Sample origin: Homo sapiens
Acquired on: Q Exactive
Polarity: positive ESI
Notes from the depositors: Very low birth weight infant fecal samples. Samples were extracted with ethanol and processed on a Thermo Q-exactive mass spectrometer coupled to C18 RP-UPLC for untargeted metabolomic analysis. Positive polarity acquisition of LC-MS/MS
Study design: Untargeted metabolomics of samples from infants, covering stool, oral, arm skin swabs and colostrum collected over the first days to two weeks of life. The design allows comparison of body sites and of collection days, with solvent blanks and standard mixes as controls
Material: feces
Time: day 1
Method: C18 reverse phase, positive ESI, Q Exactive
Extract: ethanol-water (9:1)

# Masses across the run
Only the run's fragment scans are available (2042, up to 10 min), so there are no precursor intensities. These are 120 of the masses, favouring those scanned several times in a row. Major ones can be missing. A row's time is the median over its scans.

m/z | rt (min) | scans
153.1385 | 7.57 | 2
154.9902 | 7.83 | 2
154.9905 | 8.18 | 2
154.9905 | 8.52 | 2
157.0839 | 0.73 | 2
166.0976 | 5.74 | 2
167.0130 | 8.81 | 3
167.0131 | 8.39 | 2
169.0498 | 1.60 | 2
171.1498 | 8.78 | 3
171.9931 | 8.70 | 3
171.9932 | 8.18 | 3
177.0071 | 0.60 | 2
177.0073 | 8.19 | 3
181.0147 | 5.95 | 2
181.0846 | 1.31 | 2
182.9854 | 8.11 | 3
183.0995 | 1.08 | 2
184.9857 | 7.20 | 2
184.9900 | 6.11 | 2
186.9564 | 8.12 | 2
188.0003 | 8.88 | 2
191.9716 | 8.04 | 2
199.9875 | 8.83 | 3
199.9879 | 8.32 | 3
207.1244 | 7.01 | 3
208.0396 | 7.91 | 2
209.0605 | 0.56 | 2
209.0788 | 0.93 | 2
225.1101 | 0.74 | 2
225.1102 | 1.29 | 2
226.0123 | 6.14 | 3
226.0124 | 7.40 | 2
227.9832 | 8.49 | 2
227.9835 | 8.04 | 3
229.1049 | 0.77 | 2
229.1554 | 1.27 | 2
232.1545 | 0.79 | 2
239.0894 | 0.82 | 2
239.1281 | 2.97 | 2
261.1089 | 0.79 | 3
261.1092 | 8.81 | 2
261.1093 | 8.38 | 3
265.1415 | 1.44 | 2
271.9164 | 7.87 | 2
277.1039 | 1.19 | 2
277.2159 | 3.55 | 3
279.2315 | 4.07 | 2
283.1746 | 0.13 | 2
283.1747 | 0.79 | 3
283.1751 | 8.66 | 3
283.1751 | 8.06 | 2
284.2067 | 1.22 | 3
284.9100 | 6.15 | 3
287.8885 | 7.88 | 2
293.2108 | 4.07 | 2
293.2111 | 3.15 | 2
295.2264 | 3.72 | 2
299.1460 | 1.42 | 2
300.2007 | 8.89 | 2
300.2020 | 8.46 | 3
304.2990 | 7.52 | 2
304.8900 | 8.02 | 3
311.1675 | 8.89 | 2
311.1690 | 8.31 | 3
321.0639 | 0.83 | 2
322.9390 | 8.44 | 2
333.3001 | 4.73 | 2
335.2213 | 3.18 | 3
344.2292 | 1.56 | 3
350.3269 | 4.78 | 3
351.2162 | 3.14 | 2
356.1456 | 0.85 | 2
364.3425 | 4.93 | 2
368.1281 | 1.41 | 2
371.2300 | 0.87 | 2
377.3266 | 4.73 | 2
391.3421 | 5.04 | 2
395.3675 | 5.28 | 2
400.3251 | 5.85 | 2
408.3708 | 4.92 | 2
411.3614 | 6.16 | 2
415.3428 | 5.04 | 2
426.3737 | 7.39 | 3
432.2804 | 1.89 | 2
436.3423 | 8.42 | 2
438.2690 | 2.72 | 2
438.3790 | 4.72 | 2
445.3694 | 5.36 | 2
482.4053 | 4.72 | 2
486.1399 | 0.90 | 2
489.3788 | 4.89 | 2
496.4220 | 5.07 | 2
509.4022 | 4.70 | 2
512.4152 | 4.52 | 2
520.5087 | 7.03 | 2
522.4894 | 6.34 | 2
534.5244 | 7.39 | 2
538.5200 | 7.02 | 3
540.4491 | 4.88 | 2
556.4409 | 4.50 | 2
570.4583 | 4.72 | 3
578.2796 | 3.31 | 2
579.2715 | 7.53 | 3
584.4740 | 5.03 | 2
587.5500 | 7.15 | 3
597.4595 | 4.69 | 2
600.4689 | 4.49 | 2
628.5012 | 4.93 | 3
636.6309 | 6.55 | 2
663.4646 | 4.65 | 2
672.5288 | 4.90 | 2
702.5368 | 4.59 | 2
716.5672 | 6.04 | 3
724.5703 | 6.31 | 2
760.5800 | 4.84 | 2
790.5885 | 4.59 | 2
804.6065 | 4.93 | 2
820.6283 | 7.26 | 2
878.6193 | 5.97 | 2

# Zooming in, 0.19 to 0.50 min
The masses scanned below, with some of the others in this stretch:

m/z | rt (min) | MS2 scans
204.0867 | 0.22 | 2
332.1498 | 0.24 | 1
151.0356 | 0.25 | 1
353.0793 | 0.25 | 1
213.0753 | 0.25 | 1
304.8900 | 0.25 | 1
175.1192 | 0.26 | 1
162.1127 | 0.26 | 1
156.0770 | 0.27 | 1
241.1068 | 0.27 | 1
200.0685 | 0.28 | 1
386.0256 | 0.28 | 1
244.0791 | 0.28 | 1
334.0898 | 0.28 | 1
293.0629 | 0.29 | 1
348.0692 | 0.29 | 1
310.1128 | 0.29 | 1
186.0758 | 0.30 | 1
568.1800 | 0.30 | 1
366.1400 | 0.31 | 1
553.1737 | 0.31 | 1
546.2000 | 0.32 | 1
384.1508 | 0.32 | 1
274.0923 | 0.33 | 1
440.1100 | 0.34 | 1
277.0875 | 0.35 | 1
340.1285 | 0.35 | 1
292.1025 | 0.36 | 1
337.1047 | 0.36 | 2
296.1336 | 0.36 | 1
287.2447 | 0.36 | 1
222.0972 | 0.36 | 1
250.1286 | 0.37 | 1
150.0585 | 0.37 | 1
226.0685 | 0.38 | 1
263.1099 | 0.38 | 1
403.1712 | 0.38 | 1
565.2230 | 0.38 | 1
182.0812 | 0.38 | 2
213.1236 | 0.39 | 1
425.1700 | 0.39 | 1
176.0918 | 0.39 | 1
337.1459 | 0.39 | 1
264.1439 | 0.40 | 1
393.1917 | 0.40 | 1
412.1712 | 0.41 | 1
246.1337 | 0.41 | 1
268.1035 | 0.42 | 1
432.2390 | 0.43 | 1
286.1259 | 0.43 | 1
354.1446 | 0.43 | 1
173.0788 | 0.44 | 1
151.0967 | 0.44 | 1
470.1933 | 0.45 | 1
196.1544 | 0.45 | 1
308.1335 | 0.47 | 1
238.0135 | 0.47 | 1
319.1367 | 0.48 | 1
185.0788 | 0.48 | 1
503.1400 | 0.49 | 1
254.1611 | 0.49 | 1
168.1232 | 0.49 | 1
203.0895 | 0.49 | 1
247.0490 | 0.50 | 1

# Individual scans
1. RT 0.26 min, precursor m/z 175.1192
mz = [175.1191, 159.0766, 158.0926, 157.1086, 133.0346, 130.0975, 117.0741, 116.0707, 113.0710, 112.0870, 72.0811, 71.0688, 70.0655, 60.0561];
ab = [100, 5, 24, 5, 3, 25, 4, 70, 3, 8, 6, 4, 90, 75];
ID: Level 2: Arginine | C6H14N4O2 | [M+H]+ | N=C(N)NCCCC(N)C(=O)O. Class: Organic acids and derivatives / Carboxylic acids and derivatives.
Peaks: 70.0655 = C4H8N+; 72.0811 = C4H10N+; 112.0870 = C5H10N3+; 113.0710 = C5H9N2O+; 116.0707 = C5H10NO2+; 130.0975 = C5H12N3O+; 157.1086 = C6H13N4O+; 158.0926 = C6H12N3O2+; 175.1191 = C6H15N4O2+ precursor

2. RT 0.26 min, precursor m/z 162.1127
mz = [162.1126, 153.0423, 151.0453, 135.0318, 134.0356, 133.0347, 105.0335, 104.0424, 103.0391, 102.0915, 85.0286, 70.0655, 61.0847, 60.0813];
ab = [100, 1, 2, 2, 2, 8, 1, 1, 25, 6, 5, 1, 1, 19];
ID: Composition C7H16NO3+; not identified further. Class: Organonitrogen compounds.
Peaks: 60.0813 = C3H10N+; 85.0286 = C4H5O2+; 102.0915 = C5H12NO+; 103.0391 = C4H7O3+; 162.1126 = C7H16NO3+ precursor

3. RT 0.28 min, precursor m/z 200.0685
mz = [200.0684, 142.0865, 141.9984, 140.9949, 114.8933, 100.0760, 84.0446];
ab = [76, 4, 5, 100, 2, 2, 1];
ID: Ion C7H15KNO3+, likely [M+K]+ of C7H15NO3; structure open. Class: Organonitrogen compounds. This ion alone may not settle the call.
Peaks: 140.9949 = C4H6KO3+; 200.0684 = C7H15KNO3+ precursor

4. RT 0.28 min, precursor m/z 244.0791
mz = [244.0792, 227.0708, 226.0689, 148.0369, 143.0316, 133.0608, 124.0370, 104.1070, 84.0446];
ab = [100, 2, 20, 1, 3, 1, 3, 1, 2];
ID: Tentatively N-Acetyl-D-Mannosamine, CC(=O)NC(C=O)C(O)C(O)C(O)CO (C8H15NO6, [M+Na]+). Class: Organooxygen compounds.
Ranked candidates for C8H15NO6 [M+Na]+: 66% N-Acetyl-D-Mannosamine, CC(=O)NC(C=O)C(O)C(O)C(O)CO; 7% N-acetylglucosamine, CC(=O)NC1C(O)OC(CO)C(O)C1O; 27% other
Peaks: 84.0446 = C4H6NO+; 104.1070 = C5H14NO+; 124.0370 = C4H7NNaO2+; 143.0316 = C4H8NaO4+; 226.0689 = C8H13NNaO5+; 244.0792 = C8H15NNaO6+ precursor

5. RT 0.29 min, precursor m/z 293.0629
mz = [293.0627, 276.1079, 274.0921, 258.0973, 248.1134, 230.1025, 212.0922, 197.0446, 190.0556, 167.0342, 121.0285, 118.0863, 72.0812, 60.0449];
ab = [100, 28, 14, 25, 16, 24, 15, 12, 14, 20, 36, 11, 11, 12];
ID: Low-mass fragments fit 118.0863 C5H12NO2+, 72.0812 C4H10N+, 60.0449 C2H6NO+. No confident formula. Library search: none.

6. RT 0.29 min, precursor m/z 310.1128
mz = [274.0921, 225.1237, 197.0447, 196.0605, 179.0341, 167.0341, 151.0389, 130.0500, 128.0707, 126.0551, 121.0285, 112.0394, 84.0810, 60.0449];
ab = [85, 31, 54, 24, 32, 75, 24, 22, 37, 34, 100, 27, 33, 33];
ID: Likely N-acetylneuraminate, CC(=O)NC1C(O)CC(O)(C(=O)O)OC1C(O)C(O)CO or a close isomer (C11H19NO9, [M+H]+). Class: Organooxygen compounds. A better scan would help confirm this.
Ranked candidates for C11H19NO9 [M+H]+: 45% N-acetylneuraminate, CC(=O)NC1C(O)CC(O)(C(=O)O)OC1C(O)C(O)CO; 5% Aceneuramic acid, CC(=O)NC(C(O)CC(=O)C(=O)O)C(O)C(O)C(O)CO; 4% CC(=O)NC1C(O)CC(O)(C(=O)O)OC(CO)C(O)C1O; 46% other
Peaks: 60.0449 = C2H6NO+; 84.0810 = C5H10N+; 112.0394 = C5H6NO2+; 121.0285 = C7H5O2+; 126.0551 = C6H8NO2+; 128.0707 = C6H10NO2+; 130.0500 = C5H8NO3+; 151.0389 = C8H7O3+; 167.0341 = C8H7O4+; 179.0341 = C9H7O4+; 196.0605 = C9H10NO4+; 197.0447 = C9H9O5+; 274.0921 = C11H16NO7+

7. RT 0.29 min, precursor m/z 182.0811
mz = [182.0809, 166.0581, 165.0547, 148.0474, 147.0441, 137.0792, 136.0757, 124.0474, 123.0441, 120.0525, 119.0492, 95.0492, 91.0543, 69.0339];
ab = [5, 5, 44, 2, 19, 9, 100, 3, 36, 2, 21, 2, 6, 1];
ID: Neutral formula C9H11NO3 ([M+H]+); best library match Tyrosine, SMILES NC(Cc1ccc(O)cc1)C(=O)O. Compound class: Organic acids and derivatives > Carboxylic acids and derivatives.
Peaks: 91.0543 = C7H7+; 95.0492 = C6H7O+; 119.0492 = C8H7O+; 123.0441 = C7H7O2+; 136.0757 = C8H10NO+; 147.0441 = C9H7O2+; 165.0547 = C9H9O3+; 182.0809 = C9H12NO3+ precursor

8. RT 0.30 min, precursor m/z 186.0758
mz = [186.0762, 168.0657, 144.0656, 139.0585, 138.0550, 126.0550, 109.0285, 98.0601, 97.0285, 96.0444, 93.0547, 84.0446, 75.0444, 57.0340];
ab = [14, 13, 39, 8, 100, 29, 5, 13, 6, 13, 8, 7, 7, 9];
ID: Composition C8H12NO4+; not identified further. Class: Organooxygen compounds.
Peaks: 57.0340 = C3H5O+; 75.0444 = C3H7O2+; 84.0446 = C4H6NO+; 93.0547 = C3H9O3+; 96.0444 = C5H6NO+; 97.0285 = C5H5O2+; 98.0601 = C5H8NO+; 109.0285 = C6H5O2+; 126.0550 = C6H8NO2+; 138.0550 = C7H8NO2+; 144.0656 = C6H10NO3+; 168.0657 = C8H10NO3+; 186.0762 = C8H12NO4+ precursor

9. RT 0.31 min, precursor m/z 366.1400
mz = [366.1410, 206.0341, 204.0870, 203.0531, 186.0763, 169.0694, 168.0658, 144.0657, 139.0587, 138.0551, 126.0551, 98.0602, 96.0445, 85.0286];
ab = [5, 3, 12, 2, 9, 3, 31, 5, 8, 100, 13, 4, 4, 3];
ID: [M+H-H2O]+ of C14H25NO11: Gal.beta.1-4GlcNAc, CC(=O)NC1C(O)OC(CO)C(OC2OC(CO)C(O)C(O)C2O)C1O, or an isomer much like it. Class: Organooxygen compounds.
Ranked candidates for C14H25NO11 [M+H-H2O]+: 37% Gal.beta.1-4GlcNAc, CC(=O)NC1C(O)OC(CO)C(OC2OC(CO)C(O)C(O)C2O)C1O; 6% Glycan Lacto-N-biose, CC(=O)NC1C(O)OC(CO)C(O)C1OC1OC(CO)C(O)C(O)C1O; 57% other
Peaks: 126.0551 = C6H8NO2+; 138.0551 = C7H8NO2+; 144.0657 = C6H10NO3+; 168.0658 = C8H10NO3+; 186.0763 = C8H12NO4+; 204.0870 = C8H14NO5+; 366.1410 = C14H24NO10+ precursor

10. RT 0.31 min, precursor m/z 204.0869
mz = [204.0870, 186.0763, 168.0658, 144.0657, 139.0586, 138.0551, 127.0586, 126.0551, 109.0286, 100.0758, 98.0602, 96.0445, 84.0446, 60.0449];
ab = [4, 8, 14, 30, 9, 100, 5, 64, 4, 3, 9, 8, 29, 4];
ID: Composition C8H14NO5+; not identified further. Class: Organooxygen compounds.
Peaks: 84.0446 = C4H6NO+; 96.0445 = C5H6NO+; 98.0602 = C5H8NO+; 126.0551 = C6H8NO2+; 138.0551 = C7H8NO2+; 144.0657 = C6H10NO3+; 168.0658 = C8H10NO3+; 186.0763 = C8H12NO4+; 204.0870 = C8H14NO5+ precursor

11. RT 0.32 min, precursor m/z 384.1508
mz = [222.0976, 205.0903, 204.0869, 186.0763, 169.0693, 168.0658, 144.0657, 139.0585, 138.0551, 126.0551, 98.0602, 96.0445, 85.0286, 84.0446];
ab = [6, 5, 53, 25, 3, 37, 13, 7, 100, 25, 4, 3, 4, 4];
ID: Appears at about the same time as scan 9, and the two masses fit one molecule, C14H25NO11, as [M+H-H2O]+ there and [M+H]+ here. [M+H]+ of C14H25NO11: Gal.beta.1-4GlcNAc, CC(=O)NC1C(O)OC(CO)C(OC2OC(CO)C(O)C(O)C2O)C1O, or an isomer much like it. Class: Organooxygen compounds.
Ranked candidates for C14H25NO11 [M+H]+: 28% Gal.beta.1-4GlcNAc, CC(=O)NC1C(O)OC(CO)C(OC2OC(CO)C(O)C(O)C2O)C1O; 14% Glycan Lacto-N-biose, CC(=O)NC1C(O)OC(CO)C(O)C1OC1OC(CO)C(O)C(O)C1O; 7% beta-Galp-(1->6)-GlcNAcp, CC(=O)NC1C(O)OC(COC2OC(CO)C(O)C(O)C2O)C(O)C1O; 3% beta-GalpNAc-(1->2)-Galp, CC(=O)NC1C(OC2C(O)OC(CO)C(O)C2O)OC(CO)C(O)C1O; 48% other
Peaks: 84.0446 = C4H6NO+; 85.0286 = C4H5O2+; 98.0602 = C5H8NO+; 126.0551 = C6H8NO2+; 138.0551 = C7H8NO2+; 144.0657 = C6H10NO3+; 168.0658 = C8H10NO3+; 186.0763 = C8H12NO4+; 204.0869 = C8H14NO5+; 222.0976 = C8H16NO6+

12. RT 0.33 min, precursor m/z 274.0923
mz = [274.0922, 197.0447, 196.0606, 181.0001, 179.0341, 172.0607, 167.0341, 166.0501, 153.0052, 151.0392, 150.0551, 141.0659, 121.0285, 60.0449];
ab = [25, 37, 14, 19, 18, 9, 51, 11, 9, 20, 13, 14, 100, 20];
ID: Comes out with scan 6, and the two masses fit one molecule, C11H19NO9, as [M+H]+ there and [M+H-2H2O]+ here. The ion is then C11H16NO7+.
Peaks: 60.0449 = C2H6NO+; 121.0285 = C7H5O2+; 150.0551 = C8H8NO2+; 151.0392 = C8H7O3+; 166.0501 = C8H8NO3+; 167.0341 = C8H7O4+; 172.0607 = C7H10NO4+; 179.0341 = C9H7O4+; 196.0606 = C9H10NO4+; 197.0447 = C9H9O5+; 274.0922 = C11H16NO7+ precursor

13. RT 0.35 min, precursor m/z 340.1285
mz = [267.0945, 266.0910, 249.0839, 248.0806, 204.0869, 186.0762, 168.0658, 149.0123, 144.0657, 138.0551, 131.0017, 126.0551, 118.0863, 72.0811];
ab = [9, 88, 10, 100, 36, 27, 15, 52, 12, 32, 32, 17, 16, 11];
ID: Ion formula probably C18H18N3O4+.
Peaks: 72.0811 = C4H10N+; 126.0551 = C6H8NO2+; 138.0551 = C7H8NO2+; 144.0657 = C6H10NO3+; 168.0658 = C8H10NO3+; 186.0762 = C8H12NO4+; 248.0806 = C15H10N3O+; 266.0910 = C15H12N3O2+

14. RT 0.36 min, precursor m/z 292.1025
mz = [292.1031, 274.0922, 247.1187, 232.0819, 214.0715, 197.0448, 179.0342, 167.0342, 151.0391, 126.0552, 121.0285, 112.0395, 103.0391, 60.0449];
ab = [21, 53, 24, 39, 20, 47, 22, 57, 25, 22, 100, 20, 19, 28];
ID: Elutes with scan 6, and together they fit one molecule, C11H19NO9, as [M+H]+ there and [M+H-H2O]+ here. So this ion is probably C11H18NO8+.
Peaks: 60.0449 = C2H6NO+; 103.0391 = C4H7O3+; 112.0395 = C5H6NO2+; 121.0285 = C7H5O2+; 126.0552 = C6H8NO2+; 151.0391 = C8H7O3+; 167.0342 = C8H7O4+; 179.0342 = C9H7O4+; 197.0448 = C9H9O5+; 214.0715 = C9H12NO5+; 232.0819 = C9H14NO6+; 274.0922 = C11H16NO7+; 292.1031 = C11H18NO8+ precursor

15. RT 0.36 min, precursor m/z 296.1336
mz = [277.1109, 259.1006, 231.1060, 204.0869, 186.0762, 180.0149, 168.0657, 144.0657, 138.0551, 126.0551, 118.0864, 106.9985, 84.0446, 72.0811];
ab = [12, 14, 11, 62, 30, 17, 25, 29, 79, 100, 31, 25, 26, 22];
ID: Ion C11H22NO8+, likely [M+H]+ of C11H21NO8; structure open. Class: Organooxygen compounds.
Peaks: 72.0811 = C4H10N+; 84.0446 = C4H6NO+; 106.9985 = C2H3O5+; 118.0864 = C5H12NO2+; 126.0551 = C6H8NO2+; 138.0551 = C7H8NO2+; 144.0657 = C6H10NO3+; 168.0657 = C8H10NO3+; 180.0149 = C4H6NO7+; 186.0762 = C8H12NO4+; 204.0869 = C8H14NO5+

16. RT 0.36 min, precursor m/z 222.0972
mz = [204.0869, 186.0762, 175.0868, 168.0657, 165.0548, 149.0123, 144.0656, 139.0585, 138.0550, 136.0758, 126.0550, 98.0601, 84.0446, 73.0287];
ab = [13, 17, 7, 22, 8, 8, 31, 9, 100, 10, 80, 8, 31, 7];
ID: Comes out with scan 4, and together they fit one molecule, C8H15NO6, as [M+Na]+ there and [M+H]+ here. Without that clue: Neutral formula C8H15NO6 ([M+H]+); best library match N-acetylglucosamine, SMILES CC(=O)NC1C(O)OC(CO)C(O)C1O. Could also be N-Acetyl-D-Mannosamine (CC(O)=NC(C=O)C(O)C(O)C(O)CO). (Organic oxygen compounds > Organooxygen compounds).
Peaks: 84.0446 = C4H6NO+; 98.0601 = C5H8NO+; 126.0550 = C6H8NO2+; 138.0550 = C7H8NO2+; 144.0656 = C6H10NO3+; 168.0657 = C8H10NO3+; 186.0762 = C8H12NO4+; 204.0869 = C8H14NO5+

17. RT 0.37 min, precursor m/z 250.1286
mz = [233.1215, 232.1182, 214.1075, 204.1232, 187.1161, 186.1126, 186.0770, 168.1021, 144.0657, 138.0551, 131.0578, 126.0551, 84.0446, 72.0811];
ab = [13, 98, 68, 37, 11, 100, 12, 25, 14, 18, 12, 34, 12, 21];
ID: Ion C10H20NO6+, likely [M+H]+ of C10H19NO6; structure open. Class: Carboxylic acids and derivatives.
Ranked candidates for C10H19NO6 [M+H]+: 14% CC(C)C(NCC1(O)OCC(O)C1O)C(=O)O (in silico); 13% CC(C)C(NCC(=O)C(O)C(O)CO)C(=O)O; 4% O=C(O)CCCCNCC1(O)OCC(O)C1O; 69% other
Peaks: 72.0811 = C4H10N+; 84.0446 = C4H6NO+; 126.0551 = C6H8NO2+; 138.0551 = C7H8NO2+; 144.0657 = C6H10NO3+; 168.1021 = C9H14NO2+; 186.0770 = C8H12NO4+; 186.1126 = C9H16NO3+; 204.1232 = C9H18NO4+; 214.1075 = C10H16NO4+; 232.1182 = C10H18NO5+

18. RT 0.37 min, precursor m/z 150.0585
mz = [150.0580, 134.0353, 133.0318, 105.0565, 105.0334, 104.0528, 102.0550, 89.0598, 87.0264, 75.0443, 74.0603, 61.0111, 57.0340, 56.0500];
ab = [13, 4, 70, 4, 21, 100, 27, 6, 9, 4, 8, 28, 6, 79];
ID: Putatively Methionine (C5H11NO2S, [M+H]+): CSCCC(N)C(=O)O. Belongs to Organic acids and derivatives > Carboxylic acids and derivatives.
Peaks: 56.0500 = C3H6N+; 61.0111 = C2H5S+; 74.0603 = C3H8NO+; 87.0264 = C4H7S+; 102.0550 = C4H8NO2+; 104.0528 = C4H10NS+; 133.0318 = C5H9O2S+; 150.0580 = C5H12NO2S+ precursor

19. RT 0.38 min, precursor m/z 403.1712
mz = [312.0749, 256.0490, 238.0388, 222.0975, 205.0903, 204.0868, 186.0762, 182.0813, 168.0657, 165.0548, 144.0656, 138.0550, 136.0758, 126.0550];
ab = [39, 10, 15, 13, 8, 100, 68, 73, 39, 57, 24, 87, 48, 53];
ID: Low-mass fragments fit 144.0656 C6H10NO3+. No confident formula. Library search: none.

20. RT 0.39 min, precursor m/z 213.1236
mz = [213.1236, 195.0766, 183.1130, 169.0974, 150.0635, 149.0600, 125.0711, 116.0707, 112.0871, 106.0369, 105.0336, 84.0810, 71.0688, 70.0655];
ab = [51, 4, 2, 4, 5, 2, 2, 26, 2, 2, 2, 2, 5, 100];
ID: Likely Pro-Pro, O=C(O)C1CCCN1C(=O)C1CCCN1 or a close isomer (C10H16N2O3, [M+H]+). Class: Carboxylic acids and derivatives.
Peaks: 70.0655 = C4H8N+; 116.0707 = C5H10NO2+; 213.1236 = C10H17N2O3+ precursor

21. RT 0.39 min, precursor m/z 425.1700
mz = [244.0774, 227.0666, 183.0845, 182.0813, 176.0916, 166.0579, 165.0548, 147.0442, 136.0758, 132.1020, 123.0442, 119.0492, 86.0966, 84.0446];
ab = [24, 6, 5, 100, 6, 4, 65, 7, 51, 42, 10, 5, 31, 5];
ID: Tentatively O=C(CCCCCN1C(=O)c2ccccc2C1=O)NC(Cc1ccc(O)cc1)C(=O)O (C23H24N2O6, [M+H]+). Class: Carboxylic acids and derivatives.
Ranked candidates for C23H24N2O6 [M+H]+: 50% O=C(CCCCCN1C(=O)c2ccccc2C1=O)NC(Cc1ccc(O)cc1)C(=O)O; 50% other
Peaks: 84.0446 = C4H6NO+; 86.0966 = C5H12N+; 119.0492 = C8H7O+; 123.0442 = C7H7O2+; 132.1020 = C6H14NO2+; 136.0758 = C8H10NO+; 147.0442 = C9H7O2+; 165.0548 = C9H9O3+; 176.0916 = C7H14NO4+; 182.0813 = C9H12NO3+; 227.0666 = C9H11N2O5+; 244.0774 = C17H10NO+

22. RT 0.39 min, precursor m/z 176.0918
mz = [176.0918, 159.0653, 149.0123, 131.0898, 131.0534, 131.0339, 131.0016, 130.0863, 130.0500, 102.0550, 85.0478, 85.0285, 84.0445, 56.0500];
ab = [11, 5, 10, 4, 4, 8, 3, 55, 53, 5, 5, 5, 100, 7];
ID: [M+H]+ of C7H13NO4, probably Poly(gamma-ethyl L-glutamate), CCOC(=O)CCC(N)C(=O)O. Class: Carboxylic acids and derivatives.
Ranked candidates for C7H13NO4 [M+H]+: 76% Poly(gamma-ethyl L-glutamate), CCOC(=O)CCC(N)C(=O)O; 24% other
Peaks: 56.0500 = C3H6N+; 84.0445 = C4H6NO+; 85.0285 = C4H5O2+; 102.0550 = C4H8NO2+; 130.0500 = C5H8NO3+; 130.0863 = C6H12NO2+; 131.0339 = C5H7O4+; 159.0653 = C7H11O4+; 176.0918 = C7H14NO4+ precursor

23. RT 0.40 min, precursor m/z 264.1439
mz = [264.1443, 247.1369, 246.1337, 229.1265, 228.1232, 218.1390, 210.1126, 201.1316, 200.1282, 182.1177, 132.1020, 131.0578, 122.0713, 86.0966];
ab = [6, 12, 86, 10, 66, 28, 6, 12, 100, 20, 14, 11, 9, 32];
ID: Level 3: related to the [M+H]+ ion of a known compound, CC(C)CC(NC(C=O)C(O)C(O)C(O)CO)C(=O)O, with -CH2O (-30.0106 Da). 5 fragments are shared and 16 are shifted. So [M+H]+ of C11H21NO6. The scaffold is a hypothesis.
Peaks: 86.0966 = C5H12N+; 132.1020 = C6H14NO2+; 182.1177 = C10H16NO2+; 200.1282 = C10H18NO3+; 210.1126 = C11H16NO3+; 218.1390 = C10H20NO4+; 228.1232 = C11H18NO4+; 246.1337 = C11H20NO5+; 264.1443 = C11H22NO6+ precursor

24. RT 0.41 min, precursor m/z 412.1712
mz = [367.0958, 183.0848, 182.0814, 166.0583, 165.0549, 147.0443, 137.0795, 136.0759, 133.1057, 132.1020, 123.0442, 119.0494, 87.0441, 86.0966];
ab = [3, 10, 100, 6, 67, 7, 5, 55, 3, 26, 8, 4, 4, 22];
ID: Ion C18H26N3O8+, likely [M+H]+ of C18H25N3O8; structure open.
Ranked candidates for C18H25N3O8 [M+H]+: 10% Glu-Thr-Tyr, CC(O)C(NC(=O)C(N)CCC(=O)O)C(=O)NC(Cc1ccc(O)cc1)C(=O)O; 90% other
Peaks: 86.0966 = C5H12N+; 87.0441 = C4H7O2+; 119.0494 = C8H7O+; 123.0442 = C7H7O2+; 132.1020 = C6H14NO2+; 136.0759 = C8H10NO+; 147.0443 = C9H7O2+; 165.0549 = C9H9O3+; 182.0814 = C9H12NO3+

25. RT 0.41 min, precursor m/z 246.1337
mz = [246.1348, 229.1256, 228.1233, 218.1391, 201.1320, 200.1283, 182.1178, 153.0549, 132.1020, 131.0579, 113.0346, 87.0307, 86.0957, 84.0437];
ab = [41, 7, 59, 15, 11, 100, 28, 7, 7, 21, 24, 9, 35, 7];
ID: Appears at about the same time as scan 23, and together they fit one molecule, C11H21NO6, as [M+H]+ there and [M+H-H2O]+ here. The ion is then C11H20NO5+.
Peaks: 84.0437 = C4H6NO+; 86.0957 = C5H12N+; 132.1020 = C6H14NO2+; 153.0549 = C8H9O3+; 182.1178 = C10H16NO2+; 200.1283 = C10H18NO3+; 218.1391 = C10H20NO4+; 228.1233 = C11H18NO4+; 246.1348 = C11H20NO5+ precursor

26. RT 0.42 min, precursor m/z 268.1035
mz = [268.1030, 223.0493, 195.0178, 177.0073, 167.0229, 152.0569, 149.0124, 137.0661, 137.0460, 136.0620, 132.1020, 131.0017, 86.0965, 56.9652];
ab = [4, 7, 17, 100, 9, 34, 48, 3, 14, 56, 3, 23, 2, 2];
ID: Tentatively Adenosine, Nc1ncnc2c1ncn2C1OC(CO)C(O)C1O (C10H13N5O4, [M+H]+).

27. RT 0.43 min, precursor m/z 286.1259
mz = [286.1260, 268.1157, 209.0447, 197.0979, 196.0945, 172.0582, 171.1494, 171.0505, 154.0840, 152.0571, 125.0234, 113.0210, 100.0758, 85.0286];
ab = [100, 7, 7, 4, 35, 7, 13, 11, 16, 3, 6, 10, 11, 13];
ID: Appears at about the same time as scan 23, and together they fit one molecule, C11H21NO6, as [M+H]+ there and [M+Na]+ here. So this ion is probably C11H21NNaO6+.
Peaks: 85.0286 = C4H5O2+; 100.0758 = C5H10NO+; 113.0210 = C3H6NaO3+; 125.0234 = C6H5O3+; 154.0840 = C6H13NNaO2+; 172.0582 = C5H11NNaO4+; 196.0945 = C8H15NNaO3+; 268.1157 = C11H19NNaO5+; 286.1260 = C11H21NNaO6+ precursor

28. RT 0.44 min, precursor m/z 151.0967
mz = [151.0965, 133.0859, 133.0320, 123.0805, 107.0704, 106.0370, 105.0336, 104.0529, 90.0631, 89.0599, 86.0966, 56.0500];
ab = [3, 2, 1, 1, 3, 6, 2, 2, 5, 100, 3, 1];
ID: [M+H]+ of C6H14O4, probably Triethylene glycol, OCCOCCOCCO. Class: Organooxygen compounds.
Ranked candidates for C6H14O4 [M+H]+: 80% Triethylene glycol, OCCOCCOCCO; 20% other
Peaks: 89.0599 = C4H9O2+; 151.0965 = C6H15O4+ precursor

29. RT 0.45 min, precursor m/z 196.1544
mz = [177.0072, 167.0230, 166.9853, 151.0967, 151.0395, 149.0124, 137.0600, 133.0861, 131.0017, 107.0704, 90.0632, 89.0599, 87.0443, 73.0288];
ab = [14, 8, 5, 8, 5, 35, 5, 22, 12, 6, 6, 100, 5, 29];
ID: Tentatively 2-[2-(2-Ethoxyethoxy)ethoxy]ethanol, CCOCCOCCOCCO (C8H18O4, [M+NH4]+).
Ranked candidates for C8H18O4 [M+NH4]+: 51% 2-[2-(2-Ethoxyethoxy)ethoxy]ethanol, CCOCCOCCOCCO; 49% other
Peaks: 73.0288 = C3H5O2+; 87.0443 = C4H7O2+; 89.0599 = C4H9O2+; 107.0704 = C4H11O3+; 133.0861 = C6H13O3+; 151.0967 = C6H15O4+

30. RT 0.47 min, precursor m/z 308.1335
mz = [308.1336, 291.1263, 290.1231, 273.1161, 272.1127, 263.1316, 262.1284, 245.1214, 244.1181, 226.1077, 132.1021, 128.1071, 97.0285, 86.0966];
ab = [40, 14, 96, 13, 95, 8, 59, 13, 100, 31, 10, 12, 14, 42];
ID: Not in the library, but it fragments like a known compound (CC(C)CC(NC(C=O)C(O)C(O)C(O)CO)C(=O)O) offset by +13.9793 = +O -H2. 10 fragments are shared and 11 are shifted. So [M+H]+ of C12H21NO8. The formula is firmer than the structure.
Peaks: 86.0966 = C5H12N+; 97.0285 = C5H5O2+; 128.1071 = C7H14NO+; 132.1021 = C6H14NO2+; 226.1077 = C11H16NO4+; 244.1181 = C11H18NO5+; 262.1284 = C11H20NO6+; 272.1127 = C12H18NO6+; 290.1231 = C12H20NO7+; 308.1336 = C12H22NO8+ precursor

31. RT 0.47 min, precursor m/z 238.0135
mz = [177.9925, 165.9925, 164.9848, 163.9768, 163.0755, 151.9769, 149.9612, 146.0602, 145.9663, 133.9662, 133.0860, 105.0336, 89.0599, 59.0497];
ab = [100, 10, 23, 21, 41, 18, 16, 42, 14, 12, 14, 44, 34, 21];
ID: Reads as iron adduct ion (FeC6H14O6+).

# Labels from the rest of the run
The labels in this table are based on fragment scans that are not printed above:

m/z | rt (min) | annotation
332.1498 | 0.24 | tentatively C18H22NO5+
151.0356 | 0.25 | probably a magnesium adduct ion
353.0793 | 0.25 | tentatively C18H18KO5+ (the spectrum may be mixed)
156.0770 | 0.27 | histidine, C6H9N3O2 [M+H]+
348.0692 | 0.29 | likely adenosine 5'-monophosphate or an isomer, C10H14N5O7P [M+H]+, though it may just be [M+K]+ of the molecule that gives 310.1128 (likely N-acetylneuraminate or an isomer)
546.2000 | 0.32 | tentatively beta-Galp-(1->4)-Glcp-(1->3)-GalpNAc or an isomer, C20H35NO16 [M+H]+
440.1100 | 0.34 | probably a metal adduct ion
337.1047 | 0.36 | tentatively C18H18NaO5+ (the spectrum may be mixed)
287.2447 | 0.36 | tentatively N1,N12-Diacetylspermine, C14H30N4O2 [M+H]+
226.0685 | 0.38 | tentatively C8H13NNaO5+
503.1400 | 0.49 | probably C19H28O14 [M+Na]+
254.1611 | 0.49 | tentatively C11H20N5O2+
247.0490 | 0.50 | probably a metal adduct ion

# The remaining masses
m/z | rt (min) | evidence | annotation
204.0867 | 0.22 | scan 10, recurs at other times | C8H14NO5+ (perhaps background, or a peak's tail)
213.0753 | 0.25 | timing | probably [M+K]+ of the molecule that gives 175.1192 (putatively Arginine)
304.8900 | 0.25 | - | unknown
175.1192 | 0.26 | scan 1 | putatively Arginine, C6H14N4O2 [M+H]+
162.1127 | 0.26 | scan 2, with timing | probably [M+H]+ of the molecule that gives 200.0685 (C7H15NO3)
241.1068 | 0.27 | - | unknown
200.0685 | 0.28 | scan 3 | probably C7H15NO3 [M+K]+
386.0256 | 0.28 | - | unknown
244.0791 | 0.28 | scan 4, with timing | tentatively N-Acetyl-D-Mannosamine, C8H15NO6 [M+Na]+, though it may just be [M+Na]+ of the molecule that gives 222.0972 (putatively N-acetylglucosamine or an isomer)
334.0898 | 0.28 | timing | probably [M+K]+ of the molecule that gives 296.1336 (C11H21NO8)
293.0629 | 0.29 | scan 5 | unknown
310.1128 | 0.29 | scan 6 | likely N-acetylneuraminate or an isomer, C11H19NO9 [M+H]+
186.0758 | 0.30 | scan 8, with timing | probably [M+H-2H2O]+ of the molecule that gives 222.0972 (putatively N-acetylglucosamine or an isomer)
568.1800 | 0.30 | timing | probably [M+Na]+ of the molecule that gives 546.2000 (tentatively beta-Galp-(1->4)-Glcp-(1->3)-GalpNAc or an isomer)
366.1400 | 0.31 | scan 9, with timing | probably [M+H-H2O]+ of the molecule that gives 384.1508 (Gal.beta.1-4GlcNAc or an isomer)
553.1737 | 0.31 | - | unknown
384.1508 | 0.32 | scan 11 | Gal.beta.1-4GlcNAc or an isomer, C14H25NO11 [M+H]+
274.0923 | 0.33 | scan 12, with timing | probably [M+H-2H2O]+ of the molecule that gives 310.1128 (likely N-acetylneuraminate or an isomer)
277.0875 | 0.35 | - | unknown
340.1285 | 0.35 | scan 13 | tentatively C18H18N3O4+
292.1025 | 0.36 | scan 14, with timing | probably [M+H-H2O]+ of the molecule that gives 310.1128 (likely N-acetylneuraminate or an isomer)
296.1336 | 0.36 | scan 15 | probably C11H21NO8 [M+H]+
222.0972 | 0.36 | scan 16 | putatively N-acetylglucosamine or an isomer, C8H15NO6 [M+H]+
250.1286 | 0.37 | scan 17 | probably C10H19NO6 [M+H]+
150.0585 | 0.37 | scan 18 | putatively Methionine, C5H11NO2S [M+H]+
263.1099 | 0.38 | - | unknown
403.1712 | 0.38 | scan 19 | unknown
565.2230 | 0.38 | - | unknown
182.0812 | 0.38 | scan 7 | putatively Tyrosine, C9H11NO3 [M+H]+
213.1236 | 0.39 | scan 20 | likely Pro-Pro or an isomer, C10H16N2O3 [M+H]+
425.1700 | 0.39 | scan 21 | tentatively O=C(CCCCCN1C(=O)c2ccccc2C1=O)NC(Cc1ccc(O)cc1)C(=O)O, C23H24N2O6 [M+H]+
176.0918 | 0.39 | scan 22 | likely Poly(gamma-ethyl L-glutamate), C7H13NO4 [M+H]+
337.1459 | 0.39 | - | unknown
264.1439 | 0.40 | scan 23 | probably C11H21NO6 [M+H]+
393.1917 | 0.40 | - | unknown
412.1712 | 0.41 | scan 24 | probably C18H25N3O8 [M+H]+
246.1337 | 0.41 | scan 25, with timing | probably [M+H-H2O]+ of the molecule that gives 264.1439 (C11H21NO6)
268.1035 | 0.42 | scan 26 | tentatively Adenosine, C10H13N5O4 [M+H]+
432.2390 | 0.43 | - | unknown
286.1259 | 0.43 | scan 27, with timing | probably [M+Na]+ of the molecule that gives 264.1439 (C11H21NO6)
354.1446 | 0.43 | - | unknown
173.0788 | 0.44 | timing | probably [M+Na]+ of the molecule that gives 151.0967 (likely Triethylene glycol), usually a lab contaminant
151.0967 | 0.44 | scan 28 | likely Triethylene glycol, C6H14O4 [M+H]+, usually a lab contaminant
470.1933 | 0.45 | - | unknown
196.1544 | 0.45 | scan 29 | tentatively 2-[2-(2-Ethoxyethoxy)ethoxy]ethanol, C8H18O4 [M+NH4]+, usually a lab contaminant
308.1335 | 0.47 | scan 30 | probably C12H21NO8 [M+H]+
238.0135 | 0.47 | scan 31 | probably an iron adduct ion
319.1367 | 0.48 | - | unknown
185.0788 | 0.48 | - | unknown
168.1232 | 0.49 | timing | probably [M+NH4]+ of the molecule that gives 151.0967 (likely Triethylene glycol), usually a lab contaminant
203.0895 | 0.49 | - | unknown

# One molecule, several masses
- At 0.26 min, 2 masses probably come from one molecule, putatively Arginine (C6H14N4O2): 175.1192 [M+H]+ and 213.0753 [M+K]+.
- At 0.28 min, 2 masses probably come from one molecule, C7H15NO3: 200.0685 [M+K]+ and 162.1127 [M+H]+.
- At 0.29 min, 3 masses probably come from one molecule, likely N-acetylneuraminate or an isomer (C11H19NO9): 310.1128 [M+H]+, 292.1025 [M+H-H2O]+ and 274.0923 [M+H-2H2O]+.
- At 0.32 min, 2 masses probably come from one molecule, tentatively beta-Galp-(1->4)-Glcp-(1->3)-GalpNAc or an isomer (C20H35NO16): 546.2000 [M+H]+ and 568.1800 [M+Na]+.
- At 0.32 min, 2 masses probably come from one molecule, Gal.beta.1-4GlcNAc or an isomer (C14H25NO11): 384.1508 [M+H]+ and 366.1400 [M+H-H2O]+.
- At 0.36 min, 2 masses probably come from one molecule, C11H21NO8: 296.1336 [M+H]+ and 334.0898 [M+K]+.
- At 0.36 min, 2 masses probably come from one molecule, putatively N-acetylglucosamine or an isomer (C8H15NO6): 222.0972 [M+H]+ and 186.0758 [M+H-2H2O]+.
- At 0.40 min, 3 masses probably come from one molecule, C11H21NO6: 264.1439 [M+H]+, 286.1259 [M+Na]+ and 246.1337 [M+H-H2O]+.
- At 0.44 min, 3 masses probably come from one molecule, likely Triethylene glycol (C6H14O4), usually a lab contaminant: 151.0967 [M+H]+, 173.0788 [M+Na]+ and 168.1232 [M+NH4]+.